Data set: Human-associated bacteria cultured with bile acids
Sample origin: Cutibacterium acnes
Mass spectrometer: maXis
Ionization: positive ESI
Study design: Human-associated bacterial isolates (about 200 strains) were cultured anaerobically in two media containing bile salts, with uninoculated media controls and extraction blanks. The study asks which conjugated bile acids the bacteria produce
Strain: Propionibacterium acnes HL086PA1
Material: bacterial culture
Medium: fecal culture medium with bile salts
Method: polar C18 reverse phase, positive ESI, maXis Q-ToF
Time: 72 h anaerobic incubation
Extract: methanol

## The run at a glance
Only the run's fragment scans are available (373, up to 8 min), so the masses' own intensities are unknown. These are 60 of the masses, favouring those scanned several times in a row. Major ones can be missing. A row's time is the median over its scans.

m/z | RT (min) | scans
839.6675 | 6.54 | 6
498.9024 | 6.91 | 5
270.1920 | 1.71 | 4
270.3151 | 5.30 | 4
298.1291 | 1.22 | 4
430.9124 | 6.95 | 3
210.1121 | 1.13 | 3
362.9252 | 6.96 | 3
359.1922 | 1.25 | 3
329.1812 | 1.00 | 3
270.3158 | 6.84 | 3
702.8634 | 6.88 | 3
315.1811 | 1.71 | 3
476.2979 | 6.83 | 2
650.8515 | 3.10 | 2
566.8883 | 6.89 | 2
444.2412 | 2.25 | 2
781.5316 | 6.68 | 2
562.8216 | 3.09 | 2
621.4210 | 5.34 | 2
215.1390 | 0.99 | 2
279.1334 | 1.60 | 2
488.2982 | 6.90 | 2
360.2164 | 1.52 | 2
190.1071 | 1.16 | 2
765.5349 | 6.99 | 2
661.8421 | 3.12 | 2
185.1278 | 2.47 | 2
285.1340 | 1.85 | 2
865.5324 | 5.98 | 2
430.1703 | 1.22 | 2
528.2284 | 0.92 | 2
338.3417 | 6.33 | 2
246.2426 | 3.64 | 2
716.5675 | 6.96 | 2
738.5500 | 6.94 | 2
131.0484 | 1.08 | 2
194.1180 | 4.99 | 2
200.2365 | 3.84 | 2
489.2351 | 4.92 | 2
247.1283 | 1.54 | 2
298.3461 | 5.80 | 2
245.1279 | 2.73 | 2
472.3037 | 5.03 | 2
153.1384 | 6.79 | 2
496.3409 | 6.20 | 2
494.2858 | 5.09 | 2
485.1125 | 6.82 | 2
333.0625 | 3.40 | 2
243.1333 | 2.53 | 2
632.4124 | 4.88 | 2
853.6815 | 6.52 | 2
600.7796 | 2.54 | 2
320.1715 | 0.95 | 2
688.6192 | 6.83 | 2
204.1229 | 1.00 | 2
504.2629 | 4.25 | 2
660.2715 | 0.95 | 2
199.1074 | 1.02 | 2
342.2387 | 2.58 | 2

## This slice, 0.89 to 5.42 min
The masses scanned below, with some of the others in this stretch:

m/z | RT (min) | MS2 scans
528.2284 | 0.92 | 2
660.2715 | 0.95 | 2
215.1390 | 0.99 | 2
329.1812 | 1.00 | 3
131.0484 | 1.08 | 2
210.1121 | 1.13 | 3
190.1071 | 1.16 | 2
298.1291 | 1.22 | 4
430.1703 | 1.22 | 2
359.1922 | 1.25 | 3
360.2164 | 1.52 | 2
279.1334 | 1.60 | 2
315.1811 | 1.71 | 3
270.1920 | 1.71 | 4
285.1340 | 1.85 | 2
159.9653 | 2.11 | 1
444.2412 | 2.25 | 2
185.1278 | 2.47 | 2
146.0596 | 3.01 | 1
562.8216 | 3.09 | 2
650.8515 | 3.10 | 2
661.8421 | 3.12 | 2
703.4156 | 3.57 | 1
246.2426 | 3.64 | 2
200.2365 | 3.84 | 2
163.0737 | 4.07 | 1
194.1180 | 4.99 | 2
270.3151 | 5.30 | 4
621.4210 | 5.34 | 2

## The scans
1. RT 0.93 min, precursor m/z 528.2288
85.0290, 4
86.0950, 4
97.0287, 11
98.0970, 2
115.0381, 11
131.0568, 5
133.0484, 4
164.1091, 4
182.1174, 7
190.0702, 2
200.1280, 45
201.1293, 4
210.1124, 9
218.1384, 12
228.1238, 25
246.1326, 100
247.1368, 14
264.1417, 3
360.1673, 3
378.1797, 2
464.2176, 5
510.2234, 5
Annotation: Ion formula C21H38NO14+; adduct and structure open. Confidence 0.97.
Assigned peaks:
85.0290 C4H5O2+
97.0287 C5H5O2+
115.0381 C5H7O3+
182.1174 C10H16NO2+
200.1280 C10H18NO3+
210.1124 C11H16NO3+
218.1384 C10H20NO4+
228.1238 C11H18NO4+
246.1326 C11H20NO5+

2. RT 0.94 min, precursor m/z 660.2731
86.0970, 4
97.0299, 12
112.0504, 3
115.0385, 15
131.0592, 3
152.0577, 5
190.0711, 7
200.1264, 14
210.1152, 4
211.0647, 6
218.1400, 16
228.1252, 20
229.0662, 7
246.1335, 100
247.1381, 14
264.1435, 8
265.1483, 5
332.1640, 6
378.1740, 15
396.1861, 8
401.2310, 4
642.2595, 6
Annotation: C34H36F2N7O5+ fits the precursor's mass; [M+H]+ of C34H35F2N7O5. Structure not assigned.
Assigned peaks:
86.0970 C5H12N+
97.0299 C2H6FO3+
115.0385 C5H7O3+
190.0711 C7H12NO5+
642.2595 C34H34F2N7O4+ (loss of H2O)

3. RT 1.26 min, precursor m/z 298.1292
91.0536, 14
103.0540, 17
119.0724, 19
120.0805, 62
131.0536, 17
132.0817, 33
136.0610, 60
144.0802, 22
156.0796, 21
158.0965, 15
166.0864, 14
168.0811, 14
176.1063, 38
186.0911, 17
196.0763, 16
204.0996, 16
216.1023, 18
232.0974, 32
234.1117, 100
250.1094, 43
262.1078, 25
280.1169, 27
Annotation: C14H20NO6+; most likely C14H19NO6 as [M+H]+. No structure assigned. Confidence 0.92.
Candidates for C14H19NO6 [M+H]+, with the chance of each:
22% O=C(O)C(Cc1ccccc1)NCC(=O)C(O)C(O)CO
10% O=C(O)C(Cc1ccccc1)NCC1(O)OCC(O)C1O
3% O=CC(NC(Cc1ccccc1)C(=O)O)C(O)C(O)CO (in silico)
65% other
Assigned peaks:
91.0536 C7H7+
103.0540 C8H7+
119.0724 C8H9N+•
120.0805 C8H10N+
132.0817 C9H10N+
136.0610 C4H10NO4+
144.0802 C10H10N+
158.0965 C11H12N+
166.0864 C9H12NO2+
168.0811 C12H10N+
176.1063 C11H14NO+
186.0911 C12H12NO+
196.0763 C13H10NO+
216.1023 C13H14NO2+
232.0974 C13H14NO3+
234.1117 C13H16NO3+ (loss of CH2O2 + H2O)
262.1078 C14H16NO4+ (loss of 2 H2O)
280.1169 C14H18NO5+ (loss of H2O)

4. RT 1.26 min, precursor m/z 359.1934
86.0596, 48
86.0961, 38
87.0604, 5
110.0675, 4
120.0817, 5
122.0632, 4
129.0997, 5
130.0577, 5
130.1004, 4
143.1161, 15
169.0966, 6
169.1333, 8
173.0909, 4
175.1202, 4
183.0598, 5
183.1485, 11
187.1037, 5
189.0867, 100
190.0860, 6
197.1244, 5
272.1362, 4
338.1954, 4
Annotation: C15H27N4O6+; most likely C15H26N4O6 as [M+H]+. No structure assigned. Confidence 0.91.
Candidates for C15H26N4O6 [M+H]+, with the chance of each:
10% CC(C)CC(NC(=O)CN)C(=O)N1CC(O)CC1C(=O)NCC(=O)O (in silico)
4% CCC(C)C(NC(=O)CN)C(=O)N1CC(O)CC1C(=O)NCC(=O)O (in silico)
86% other
Assigned peaks:
86.0596 C4H8NO+
86.0961 C5H12N+
120.0817 C8H10N+
169.0966 C8H13N2O2+
169.1333 C9H17N2O+
183.1485 C10H19N2O+
189.0867 C7H13N2O4+
190.0860 C11H12NO2+
197.1244 C5H17N4O4+

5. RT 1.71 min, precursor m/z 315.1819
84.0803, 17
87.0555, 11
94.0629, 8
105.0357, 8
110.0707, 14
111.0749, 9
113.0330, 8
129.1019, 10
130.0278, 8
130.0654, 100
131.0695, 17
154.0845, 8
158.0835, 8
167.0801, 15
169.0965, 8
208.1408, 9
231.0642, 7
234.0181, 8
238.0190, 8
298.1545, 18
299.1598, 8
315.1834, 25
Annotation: Best ion formula, uncertain: C17H23N4O2+. Confidence 0.55.
Assigned peaks:
84.0803 C5H10N+
87.0555 C3H7N2O+
110.0707 C5H8N3+
129.1019 C6H13N2O+
130.0654 C9H8N+
169.0965 C8H13N2O2+
298.1545 C17H20N3O2+ (loss of NH3)
315.1834 precursor

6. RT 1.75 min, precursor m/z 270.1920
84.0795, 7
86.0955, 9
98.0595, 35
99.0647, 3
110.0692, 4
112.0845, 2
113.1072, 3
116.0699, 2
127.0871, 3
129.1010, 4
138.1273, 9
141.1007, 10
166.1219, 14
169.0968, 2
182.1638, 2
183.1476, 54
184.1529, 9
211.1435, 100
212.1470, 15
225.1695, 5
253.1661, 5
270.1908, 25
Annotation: C12H24N5O2+; most likely C12H23N5O2 as [M+H]+. No structure assigned. Confidence 0.95.
Candidates for C12H23N5O2 [M+H]+, with the chance of each:
44% cyclo(L-Leu-Arg), CC(C)CC1NC(=O)C(CCCNC(=N)N)NC1=O
7% CCC(C)C1NC(=O)C(CCCNC(=N)N)NC1=O (in silico)
49% other
Assigned peaks:
86.0955 C5H12N+
98.0595 C5H8NO+
138.1273 C9H16N+
166.1219 C10H16NO+
211.1435 C11H19N2O2+ (loss of CH5N3)
253.1661 C12H21N4O2+ (loss of NH3)
270.1908 precursor

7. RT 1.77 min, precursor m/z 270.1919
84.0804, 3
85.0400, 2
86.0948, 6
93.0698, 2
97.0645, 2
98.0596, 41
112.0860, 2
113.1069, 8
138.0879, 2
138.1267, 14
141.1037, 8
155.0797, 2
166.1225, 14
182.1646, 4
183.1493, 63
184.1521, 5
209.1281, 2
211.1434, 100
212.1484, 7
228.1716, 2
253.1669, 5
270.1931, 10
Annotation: C12H24N5O2+; most likely C12H23N5O2 as [M+H]+. No structure assigned. Confidence 0.97. Likely class: Carboxylic acids and derivatives.
Candidates for C12H23N5O2 [M+H]+, with the chance of each:
44% cyclo(L-Leu-Arg), CC(C)CC1NC(=O)C(CCCNC(=N)N)NC1=O
7% CCC(C)C1NC(=O)C(CCCNC(=N)N)NC1=O (in silico)
49% other
Assigned peaks:
98.0596 C5H8NO+
113.1069 C6H13N2+
166.1225 C10H16NO+
183.1493 C10H19N2O+ (loss of C2H5N3O)
211.1434 C11H19N2O2+ (loss of CH5N3)
253.1669 C12H21N4O2+ (loss of NH3)
270.1931 precursor

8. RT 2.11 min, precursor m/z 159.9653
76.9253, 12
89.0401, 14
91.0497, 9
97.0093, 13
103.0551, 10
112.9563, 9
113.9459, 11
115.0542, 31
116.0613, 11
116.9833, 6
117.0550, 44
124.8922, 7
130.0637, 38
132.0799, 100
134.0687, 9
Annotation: Unknown.

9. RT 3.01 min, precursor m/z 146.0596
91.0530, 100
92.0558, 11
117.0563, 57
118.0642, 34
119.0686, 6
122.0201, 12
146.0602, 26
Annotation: Best ion formula, uncertain: C9H8NO+. A better scan would help confirm this.

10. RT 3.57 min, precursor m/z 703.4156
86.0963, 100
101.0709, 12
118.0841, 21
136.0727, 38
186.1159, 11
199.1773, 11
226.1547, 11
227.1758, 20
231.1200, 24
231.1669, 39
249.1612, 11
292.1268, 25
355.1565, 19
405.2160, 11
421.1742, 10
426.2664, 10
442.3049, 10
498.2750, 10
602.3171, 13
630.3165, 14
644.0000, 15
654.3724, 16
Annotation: Small ions: 101.0709 C4H9N2O+, 86.0963 C5H12N+.

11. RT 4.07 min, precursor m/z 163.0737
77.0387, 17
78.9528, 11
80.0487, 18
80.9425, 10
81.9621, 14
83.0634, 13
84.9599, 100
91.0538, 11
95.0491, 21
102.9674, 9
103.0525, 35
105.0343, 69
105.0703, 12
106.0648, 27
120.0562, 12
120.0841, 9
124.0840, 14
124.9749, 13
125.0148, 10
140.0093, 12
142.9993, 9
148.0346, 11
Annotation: Neutral losses: C2H4O2 to 103.0525. Small ions: 106.0648 C7H8N+, 91.0538 C7H7+, 77.0387 C6H5+.

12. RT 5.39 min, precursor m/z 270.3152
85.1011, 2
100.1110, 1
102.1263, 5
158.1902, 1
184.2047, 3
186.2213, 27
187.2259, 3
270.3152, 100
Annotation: Ion formula C18H40N+; adduct and structure open. Confidence 1.00.
Assigned peaks:
85.1011 C6H13+
186.2213 C12H28N+ (loss of C6H12)
270.3152 precursor

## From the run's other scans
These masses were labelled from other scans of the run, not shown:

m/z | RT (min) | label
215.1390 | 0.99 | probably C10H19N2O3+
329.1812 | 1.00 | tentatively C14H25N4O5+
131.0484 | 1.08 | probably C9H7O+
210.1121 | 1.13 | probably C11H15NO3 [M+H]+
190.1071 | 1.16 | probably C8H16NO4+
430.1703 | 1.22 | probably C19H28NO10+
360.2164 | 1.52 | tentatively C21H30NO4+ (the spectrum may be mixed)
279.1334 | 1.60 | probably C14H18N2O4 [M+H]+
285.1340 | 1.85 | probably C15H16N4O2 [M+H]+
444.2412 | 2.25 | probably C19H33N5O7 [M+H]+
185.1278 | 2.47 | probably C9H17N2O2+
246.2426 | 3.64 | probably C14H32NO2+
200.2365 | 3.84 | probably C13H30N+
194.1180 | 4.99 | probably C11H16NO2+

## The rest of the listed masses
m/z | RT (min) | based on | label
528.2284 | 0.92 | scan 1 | C21H38NO14+
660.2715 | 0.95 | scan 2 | probably C34H35F2N7O5 [M+H]+
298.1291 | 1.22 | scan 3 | probably C14H19NO6 [M+H]+
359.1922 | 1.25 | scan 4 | probably C15H26N4O6 [M+H]+
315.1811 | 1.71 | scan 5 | tentatively C17H23N4O2+
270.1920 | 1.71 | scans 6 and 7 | probably C12H23N5O2 [M+H]+
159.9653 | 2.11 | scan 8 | unassigned
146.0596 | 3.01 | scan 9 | tentatively C9H8NO+
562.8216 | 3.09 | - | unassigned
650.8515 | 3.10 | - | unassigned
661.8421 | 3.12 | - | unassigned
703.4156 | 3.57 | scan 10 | unassigned
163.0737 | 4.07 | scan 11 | unassigned
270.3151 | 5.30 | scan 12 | C18H40N+
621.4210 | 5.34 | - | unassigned